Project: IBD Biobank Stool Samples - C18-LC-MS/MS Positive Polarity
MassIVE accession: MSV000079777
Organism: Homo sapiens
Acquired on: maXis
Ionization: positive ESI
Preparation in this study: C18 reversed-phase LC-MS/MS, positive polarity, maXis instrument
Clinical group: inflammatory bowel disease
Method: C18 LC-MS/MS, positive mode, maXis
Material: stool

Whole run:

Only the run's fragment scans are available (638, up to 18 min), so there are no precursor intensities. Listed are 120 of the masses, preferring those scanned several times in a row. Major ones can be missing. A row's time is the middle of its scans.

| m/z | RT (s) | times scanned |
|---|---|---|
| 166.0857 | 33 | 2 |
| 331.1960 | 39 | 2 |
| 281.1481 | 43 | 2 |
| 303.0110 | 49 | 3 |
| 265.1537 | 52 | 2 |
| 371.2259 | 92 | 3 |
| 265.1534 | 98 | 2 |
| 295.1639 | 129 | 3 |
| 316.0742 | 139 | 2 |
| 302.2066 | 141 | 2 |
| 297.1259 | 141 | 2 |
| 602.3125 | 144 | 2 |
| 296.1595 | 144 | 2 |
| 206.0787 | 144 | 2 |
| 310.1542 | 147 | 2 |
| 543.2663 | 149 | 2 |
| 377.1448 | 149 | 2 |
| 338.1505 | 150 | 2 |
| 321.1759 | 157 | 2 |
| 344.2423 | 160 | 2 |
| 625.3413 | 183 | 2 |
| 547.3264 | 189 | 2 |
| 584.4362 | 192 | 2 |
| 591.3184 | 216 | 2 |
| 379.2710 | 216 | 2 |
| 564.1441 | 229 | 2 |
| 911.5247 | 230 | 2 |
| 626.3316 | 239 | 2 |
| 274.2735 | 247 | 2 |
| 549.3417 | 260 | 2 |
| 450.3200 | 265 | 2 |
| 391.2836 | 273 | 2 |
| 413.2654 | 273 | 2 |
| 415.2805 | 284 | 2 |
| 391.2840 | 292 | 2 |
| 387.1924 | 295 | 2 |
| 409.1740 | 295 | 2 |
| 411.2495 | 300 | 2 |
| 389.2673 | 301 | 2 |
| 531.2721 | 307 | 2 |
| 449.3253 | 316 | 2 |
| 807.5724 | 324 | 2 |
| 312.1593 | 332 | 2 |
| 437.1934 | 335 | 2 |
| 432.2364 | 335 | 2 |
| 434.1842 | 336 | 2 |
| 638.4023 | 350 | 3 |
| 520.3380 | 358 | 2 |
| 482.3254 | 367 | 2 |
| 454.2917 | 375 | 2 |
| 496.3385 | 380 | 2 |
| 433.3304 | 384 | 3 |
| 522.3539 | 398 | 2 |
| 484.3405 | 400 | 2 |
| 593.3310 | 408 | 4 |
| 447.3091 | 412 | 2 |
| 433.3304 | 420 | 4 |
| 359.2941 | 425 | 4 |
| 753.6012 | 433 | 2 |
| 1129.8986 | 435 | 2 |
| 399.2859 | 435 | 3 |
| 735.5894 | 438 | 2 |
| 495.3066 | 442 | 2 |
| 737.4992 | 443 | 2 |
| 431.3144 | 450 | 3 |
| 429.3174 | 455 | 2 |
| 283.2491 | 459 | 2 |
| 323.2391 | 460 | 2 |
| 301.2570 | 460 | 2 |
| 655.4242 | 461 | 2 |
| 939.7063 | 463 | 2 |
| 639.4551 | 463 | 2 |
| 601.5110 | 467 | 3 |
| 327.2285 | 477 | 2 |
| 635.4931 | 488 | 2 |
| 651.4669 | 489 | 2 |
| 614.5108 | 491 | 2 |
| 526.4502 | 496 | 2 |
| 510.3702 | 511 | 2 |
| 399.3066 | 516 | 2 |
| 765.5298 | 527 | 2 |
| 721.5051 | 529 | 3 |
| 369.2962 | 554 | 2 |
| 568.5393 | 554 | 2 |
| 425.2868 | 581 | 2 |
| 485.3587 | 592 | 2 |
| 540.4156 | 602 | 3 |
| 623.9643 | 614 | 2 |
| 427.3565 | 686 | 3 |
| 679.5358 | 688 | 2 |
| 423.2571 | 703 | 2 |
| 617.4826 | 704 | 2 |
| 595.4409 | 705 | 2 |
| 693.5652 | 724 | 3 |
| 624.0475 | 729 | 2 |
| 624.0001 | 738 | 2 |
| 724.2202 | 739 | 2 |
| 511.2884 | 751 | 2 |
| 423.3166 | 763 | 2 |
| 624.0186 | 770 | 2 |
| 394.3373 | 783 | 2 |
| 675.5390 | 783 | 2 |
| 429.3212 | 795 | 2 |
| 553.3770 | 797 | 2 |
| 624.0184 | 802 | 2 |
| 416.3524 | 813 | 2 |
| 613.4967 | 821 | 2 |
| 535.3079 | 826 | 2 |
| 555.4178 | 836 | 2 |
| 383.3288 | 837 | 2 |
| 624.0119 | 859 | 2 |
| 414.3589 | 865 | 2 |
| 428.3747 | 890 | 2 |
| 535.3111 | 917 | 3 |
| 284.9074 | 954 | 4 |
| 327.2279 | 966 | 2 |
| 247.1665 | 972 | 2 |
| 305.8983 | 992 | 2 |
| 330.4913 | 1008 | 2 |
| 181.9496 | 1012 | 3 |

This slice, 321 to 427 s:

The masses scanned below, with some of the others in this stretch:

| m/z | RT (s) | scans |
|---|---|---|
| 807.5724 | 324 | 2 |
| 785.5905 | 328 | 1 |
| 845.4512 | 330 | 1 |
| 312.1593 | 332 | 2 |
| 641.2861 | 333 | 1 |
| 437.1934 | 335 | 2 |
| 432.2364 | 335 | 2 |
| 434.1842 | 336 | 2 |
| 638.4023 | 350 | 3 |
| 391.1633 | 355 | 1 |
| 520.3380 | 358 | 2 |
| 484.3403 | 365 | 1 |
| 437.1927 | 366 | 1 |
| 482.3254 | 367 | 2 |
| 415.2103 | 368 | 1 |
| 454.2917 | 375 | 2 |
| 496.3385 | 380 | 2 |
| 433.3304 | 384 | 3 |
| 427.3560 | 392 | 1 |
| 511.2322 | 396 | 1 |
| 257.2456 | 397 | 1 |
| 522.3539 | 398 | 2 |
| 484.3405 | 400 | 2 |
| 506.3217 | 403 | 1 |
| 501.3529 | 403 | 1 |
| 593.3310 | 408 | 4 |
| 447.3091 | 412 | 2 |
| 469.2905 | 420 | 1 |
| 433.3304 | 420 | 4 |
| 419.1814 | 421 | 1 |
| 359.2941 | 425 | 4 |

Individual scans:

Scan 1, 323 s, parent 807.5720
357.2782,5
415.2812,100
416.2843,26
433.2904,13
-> Ion formula C48H80NaO8+; adduct and structure open. Likely class: Steroids and steroid derivatives.

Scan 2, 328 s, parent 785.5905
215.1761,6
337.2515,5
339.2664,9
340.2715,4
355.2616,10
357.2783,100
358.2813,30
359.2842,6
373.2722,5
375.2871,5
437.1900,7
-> Ion formula C48H81O8+; adduct and structure open. Likely class: Steroids and steroid derivatives.

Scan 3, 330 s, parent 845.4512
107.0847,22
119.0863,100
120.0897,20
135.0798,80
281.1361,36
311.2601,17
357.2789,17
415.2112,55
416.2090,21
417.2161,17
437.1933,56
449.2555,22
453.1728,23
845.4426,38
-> Small ions: 107.0847 C8H11+. No formula scored well. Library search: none.

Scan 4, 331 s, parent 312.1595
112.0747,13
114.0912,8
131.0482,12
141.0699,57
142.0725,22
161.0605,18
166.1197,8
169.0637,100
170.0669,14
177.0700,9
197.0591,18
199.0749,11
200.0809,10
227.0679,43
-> Tentatively Piperettine, O=C(C=CC=CC=Cc1ccc2c(c1)OCO2)N1CCCCC1 (C19H21NO3, [M+H]+). This scan alone may not settle the call.
Candidates for C19H21NO3 [M+H]+, with the chance of each: Piperettine, O=C(C=CC=CC=Cc1ccc2c(c1)OCO2)N1CCCCC1 (0.66) | other (0.34)

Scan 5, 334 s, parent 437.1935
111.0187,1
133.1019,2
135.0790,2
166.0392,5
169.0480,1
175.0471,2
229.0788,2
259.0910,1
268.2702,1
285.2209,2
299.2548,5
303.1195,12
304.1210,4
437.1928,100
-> Best ion formula, uncertain: C24H30NaO6+. This scan alone may not settle the call.
Candidates for C24H30O6 [M+Na]+, with the chance of each: Eplerenone, COC(=O)C1CC2=CC(=O)CCC2(C)C23OC2CC2(C)C(CCC24CCC(=O)O4)C13 (0.17) | Dimethyldibenzylidene sorbitol, Cc1ccc(C2OC3COC(c4ccc(C)c(C)c4)OC3C(C(O)CO)O2)cc1C (0.07) | CCc1ccc(C2OC3COC(c4ccc(CC)cc4)OC3C(C(O)CO)O2)cc1 (0.04) | Cc1cc(C)cc(C2OC3COC(c4cc(C)cc(C)c4)OC3C(C(O)CO)O2)c1 (0.03) | other (0.69)

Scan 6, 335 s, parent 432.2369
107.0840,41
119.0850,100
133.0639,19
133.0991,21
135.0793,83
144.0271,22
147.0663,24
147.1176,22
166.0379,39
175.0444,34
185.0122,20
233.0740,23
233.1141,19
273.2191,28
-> Fragments: 135.0793 C9H11O+, 133.0639 C9H9O+, 119.0850 C9H11+. Ion formula C24H34NO6+; adduct and structure open.

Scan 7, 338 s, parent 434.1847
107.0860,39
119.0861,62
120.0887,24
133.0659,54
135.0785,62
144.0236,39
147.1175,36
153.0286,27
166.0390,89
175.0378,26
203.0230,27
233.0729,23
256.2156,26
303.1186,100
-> Small ions: 153.0286 C6H5N2O3+, 119.0861 C9H11+, 107.0860 C8H11+. No formula scored well. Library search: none.

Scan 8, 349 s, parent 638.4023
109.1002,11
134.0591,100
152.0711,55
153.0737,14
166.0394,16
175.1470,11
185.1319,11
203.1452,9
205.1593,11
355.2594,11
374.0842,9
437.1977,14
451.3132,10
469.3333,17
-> Best ion formula, uncertain: C38H56NO7+.
Candidates for C38H55NO7 [M+H]+, with the chance of each: CNc1ccccc1C(=O)OC1CC2(C)C(O)CC3(C)C4(C)CCC5C(C)(CO)C(O)CCC5(C)C4CC4OC43C2CC1(C)C=O (0.05) | CNc1ccccc1C(=O)OC1CC2(C)C(O)CC3(C)C(C(=O)CC4C5(C)CCC(O)C(C)(CO)C5CCC43C)C2CC1(C)C=O (0.05) | other (0.90)

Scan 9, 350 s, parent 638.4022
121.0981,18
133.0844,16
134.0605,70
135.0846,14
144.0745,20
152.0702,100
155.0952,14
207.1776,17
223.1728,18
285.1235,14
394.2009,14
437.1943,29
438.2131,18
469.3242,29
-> Best ion formula, uncertain: C38H56NO7+. This scan alone may not settle the call.

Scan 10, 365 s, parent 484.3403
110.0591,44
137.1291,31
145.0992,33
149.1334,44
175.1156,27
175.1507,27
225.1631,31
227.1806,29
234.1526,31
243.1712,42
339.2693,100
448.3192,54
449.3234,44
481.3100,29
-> Mass differences fit 2 H2O to 448.3192. Peaks explained: 448.3192 C30H42NO2+, 339.2693 C24H35O+, 110.0591 C6H8NO+. Best ion formula, uncertain: C30H46NO4+.

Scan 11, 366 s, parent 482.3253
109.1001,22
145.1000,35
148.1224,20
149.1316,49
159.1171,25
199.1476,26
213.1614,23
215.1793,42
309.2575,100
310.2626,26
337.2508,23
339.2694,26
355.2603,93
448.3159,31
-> Ion C30H44NO4+, likely [M+H]+ of C30H43NO4; structure open. Likely class: Steroids and steroid derivatives.
Candidates for C30H43NO4 [M+H]+, with the chance of each: CC(CCC(=O)Nc1ccccc1O)C1CCC2C3CCC4CC(O)CCC4(C)C3CC(=O)C12C (in silico) (0.07) | CC(CCC(=O)Nc1ccc(O)cc1)C1CCC2C3CCC4CC(O)CCC4(C)C3CC(=O)C12C (in silico) (0.06) | other (0.87)

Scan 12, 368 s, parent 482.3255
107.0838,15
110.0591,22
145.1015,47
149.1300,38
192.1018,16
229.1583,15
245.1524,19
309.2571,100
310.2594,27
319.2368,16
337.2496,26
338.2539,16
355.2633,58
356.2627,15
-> Small ions: 145.1015 C11H13+. No formula scored well. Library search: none.

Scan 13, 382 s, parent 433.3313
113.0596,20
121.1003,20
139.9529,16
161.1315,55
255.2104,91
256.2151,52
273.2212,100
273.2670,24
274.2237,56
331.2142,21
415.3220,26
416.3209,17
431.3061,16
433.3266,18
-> Mass differences fit H2O to 415.3220. Assigned ions: 415.3220 C27H43O3+, 273.2212 C19H29O+, 255.2104 C19H27+, 161.1315 C12H17+. Best ion formula, uncertain: C27H45O4+. Much of the strong signal is not assigned to this ion.

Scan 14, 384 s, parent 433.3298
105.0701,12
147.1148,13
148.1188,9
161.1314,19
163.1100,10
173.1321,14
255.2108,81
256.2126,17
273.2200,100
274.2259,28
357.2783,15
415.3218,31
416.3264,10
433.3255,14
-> Ion C27H45O4+, likely [M+H]+ of C27H44O4; structure open.

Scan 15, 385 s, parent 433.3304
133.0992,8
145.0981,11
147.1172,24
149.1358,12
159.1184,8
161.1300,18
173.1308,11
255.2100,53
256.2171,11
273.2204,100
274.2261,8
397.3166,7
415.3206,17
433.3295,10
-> Mass differences fit H2O to 415.3206. Best ion formula, uncertain: C27H45O4+. This scan alone may not settle the call.
Candidates for C27H44O4 [M+H]+, with the chance of each: CC1COC(C2(O)OC3CC4C5CCC6CC(O)CCC6(C)C5CCC4(C)C3C2C)C1 (0.12) | Barbourgenin, CC1C2C(CC3C4CCC5CC(O)CCC5(C)C4CCC32C)OC12CCC(CO)CO2 (0.07) | CC1COC2(OC3CC4C5CCC6CC(O)CCC6(C)C5CCC4(C)C3C2C)C(O)C1 (0.06) | CC1COC2(OC3CC4C5CCC6CC(O)CCC6(C)C5CCC4(C)C3C2C)C1CO (0.04) | other (0.71)

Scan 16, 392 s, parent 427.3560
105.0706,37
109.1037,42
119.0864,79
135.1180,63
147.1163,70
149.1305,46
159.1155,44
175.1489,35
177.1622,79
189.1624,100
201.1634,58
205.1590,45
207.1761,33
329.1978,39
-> Ion formula C29H47O2+; adduct and structure open.

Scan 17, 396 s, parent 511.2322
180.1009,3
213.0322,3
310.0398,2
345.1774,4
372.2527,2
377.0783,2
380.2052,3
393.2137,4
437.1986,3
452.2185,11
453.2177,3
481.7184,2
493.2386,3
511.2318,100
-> No formula scored well. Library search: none.

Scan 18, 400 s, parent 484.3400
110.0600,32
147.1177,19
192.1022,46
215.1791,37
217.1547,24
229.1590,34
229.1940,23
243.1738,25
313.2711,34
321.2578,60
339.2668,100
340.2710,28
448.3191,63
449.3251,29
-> Ion C30H46NO4+, likely [M+H]+ of C30H45NO4; structure open. Likely class: Steroids and steroid derivatives.
Candidates for C30H45NO4 [M+H]+, with the chance of each: CC(CCC(=O)Nc1ccccc1O)C1CCC2C3CCC4CC(O)CCC4(C)C3CC(O)C12C (in silico) (0.13) | other (0.87)

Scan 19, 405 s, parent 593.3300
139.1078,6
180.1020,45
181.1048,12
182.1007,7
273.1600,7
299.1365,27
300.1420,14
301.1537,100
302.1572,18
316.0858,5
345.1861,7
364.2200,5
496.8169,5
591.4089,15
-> Best ion formula, uncertain: C33H45N4O6+. This scan alone may not settle the call.
Candidates for C33H44N4O6 [M+H]+, with the chance of each: Urobilinogen, CCC1=C(C)C(Cc2[nH]c(Cc3[nH]c(CC4NC(=O)C(C)=C4CC)c(C)c3CCC(=O)O)c(CCC(=O)O)c2C)NC1=O (0.22) | CCC1=C(C)C(Cc2[nH]c(Cc3[nH]c(C=C4NC(O)C(C)C4CC)c(C)c3CCC(=O)O)c(CCC(=O)O)c2C)=NC1=O (0.03) | other (0.75)

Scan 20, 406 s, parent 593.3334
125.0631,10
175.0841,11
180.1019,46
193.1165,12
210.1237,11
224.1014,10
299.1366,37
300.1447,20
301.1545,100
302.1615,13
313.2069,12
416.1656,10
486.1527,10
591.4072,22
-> Best ion formula, uncertain: C33H45N4O6+. Likely class: Tetrapyrroles and derivatives.
Candidates for C33H44N4O6 [M+H]+, with the chance of each: Urobilinogen, CCC1=C(C)C(Cc2[nH]c(Cc3[nH]c(CC4NC(=O)C(C)=C4CC)c(C)c3CCC(=O)O)c(CCC(=O)O)c2C)NC1=O (0.22) | other (0.78)

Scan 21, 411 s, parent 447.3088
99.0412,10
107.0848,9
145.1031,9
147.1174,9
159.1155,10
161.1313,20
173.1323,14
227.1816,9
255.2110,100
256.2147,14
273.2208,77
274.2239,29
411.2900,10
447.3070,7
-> Ion C27H43O5+, likely [M+H]+ of C27H42O5; structure open.

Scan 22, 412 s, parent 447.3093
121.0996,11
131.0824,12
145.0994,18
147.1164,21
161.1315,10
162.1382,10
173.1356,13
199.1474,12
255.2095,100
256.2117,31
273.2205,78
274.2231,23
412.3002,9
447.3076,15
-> Small ions: 161.1315 C12H17+, 147.1164 C11H15+. No formula scored well. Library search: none.

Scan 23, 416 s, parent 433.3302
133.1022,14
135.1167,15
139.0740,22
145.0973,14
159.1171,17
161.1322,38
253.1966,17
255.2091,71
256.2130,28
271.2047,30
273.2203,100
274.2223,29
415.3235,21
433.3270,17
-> Ion formula C27H45O4+; adduct and structure open. This scan alone may not settle the call.

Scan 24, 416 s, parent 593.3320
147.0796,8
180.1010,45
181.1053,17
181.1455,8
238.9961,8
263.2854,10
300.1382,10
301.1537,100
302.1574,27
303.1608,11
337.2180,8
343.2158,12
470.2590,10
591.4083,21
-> Best ion formula, uncertain: C33H45N4O6+. Likely class: Tetrapyrroles and derivatives.

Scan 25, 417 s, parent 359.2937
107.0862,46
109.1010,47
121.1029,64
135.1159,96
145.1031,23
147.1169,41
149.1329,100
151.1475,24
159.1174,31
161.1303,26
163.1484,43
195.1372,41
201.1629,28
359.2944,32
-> Ion C24H39O2+, likely [M+H]+ of C24H38O2; structure open. Likely class: Steroids and steroid derivatives.
Candidates for C24H38O2 [M+H]+, with the chance of each: CC(CCC(=O)O)C1CCC2C3C=CC4CCCCC4(C)C3CCC12C (0.09) | Bufanolide, CC12CCCCC1CCC1C2CCC2(C)C(C3CCC(=O)OC3)CCC12 (0.03) | other (0.88)

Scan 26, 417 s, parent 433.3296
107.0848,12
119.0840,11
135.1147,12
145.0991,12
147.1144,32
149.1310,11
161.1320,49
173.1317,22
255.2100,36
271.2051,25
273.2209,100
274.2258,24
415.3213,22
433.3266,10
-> Ion formula C27H45O4+; adduct and structure open.

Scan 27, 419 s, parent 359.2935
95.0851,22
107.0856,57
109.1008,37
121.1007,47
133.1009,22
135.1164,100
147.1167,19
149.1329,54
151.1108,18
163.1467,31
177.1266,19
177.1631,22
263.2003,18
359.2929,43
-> Lithocholic acid, C24H40O3, [M+H-H2O]+, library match (level 2). SMILES CC(CCC(=O)O)C1CCC2C3CCC4CC(O)CCC4(C)C3CCC12C. Belongs to Lipids and lipid-like molecules / Steroids and steroid derivatives.

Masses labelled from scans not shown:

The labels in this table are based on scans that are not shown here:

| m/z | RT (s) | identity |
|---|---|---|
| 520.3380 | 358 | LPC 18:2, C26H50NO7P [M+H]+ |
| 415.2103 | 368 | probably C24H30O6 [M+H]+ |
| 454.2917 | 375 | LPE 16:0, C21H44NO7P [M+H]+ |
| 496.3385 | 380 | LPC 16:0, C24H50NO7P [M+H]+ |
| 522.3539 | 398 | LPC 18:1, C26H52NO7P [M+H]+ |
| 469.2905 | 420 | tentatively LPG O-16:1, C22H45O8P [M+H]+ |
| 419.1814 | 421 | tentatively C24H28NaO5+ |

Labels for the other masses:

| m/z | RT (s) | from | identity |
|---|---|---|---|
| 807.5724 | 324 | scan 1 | C48H80NaO8+ |
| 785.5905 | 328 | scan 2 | C48H81O8+ |
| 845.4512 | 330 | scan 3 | not assigned |
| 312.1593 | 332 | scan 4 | tentatively Piperettine, C19H21NO3 [M+H]+ |
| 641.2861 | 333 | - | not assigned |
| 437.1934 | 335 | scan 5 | tentatively C24H30NaO6+ |
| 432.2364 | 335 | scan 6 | probably C24H34NO6+ |
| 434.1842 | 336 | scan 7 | not assigned |
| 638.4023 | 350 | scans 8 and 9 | tentatively C38H56NO7+ |
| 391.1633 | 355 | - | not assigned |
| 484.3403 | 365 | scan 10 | tentatively C30H46NO4+ |
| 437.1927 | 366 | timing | probably [M+Na]+ of the molecule that gives 415.2103 (C24H30O6) |
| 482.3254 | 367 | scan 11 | probably C30H43NO4 [M+H]+ |
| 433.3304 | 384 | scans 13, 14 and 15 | probably C27H44O4 [M+H]+ |
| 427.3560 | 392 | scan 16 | probably C29H47O2+ |
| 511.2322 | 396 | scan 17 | not assigned |
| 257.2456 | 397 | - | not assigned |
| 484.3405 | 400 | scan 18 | probably C30H45NO4 [M+H]+ |
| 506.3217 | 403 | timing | probably [M+Na]+ of the molecule that gives 484.3405 (C30H45NO4) |
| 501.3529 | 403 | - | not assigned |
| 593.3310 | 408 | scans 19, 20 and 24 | tentatively C33H45N4O6+ |
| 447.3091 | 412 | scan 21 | probably C27H42O5 [M+H]+ |
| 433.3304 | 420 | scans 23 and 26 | probably C27H45O4+ |
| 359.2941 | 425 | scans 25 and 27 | putatively Lithocholic acid, C24H40O3 [M+H-H2O]+ |

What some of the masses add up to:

- At 368 s, 2 masses probably come from one molecule, C24H30O6: 415.2103 [M+H]+ and 437.1927 [M+Na]+.
- At 400 s, 2 masses probably come from one molecule, C30H45NO4: 484.3405 [M+H]+ and 506.3217 [M+Na]+.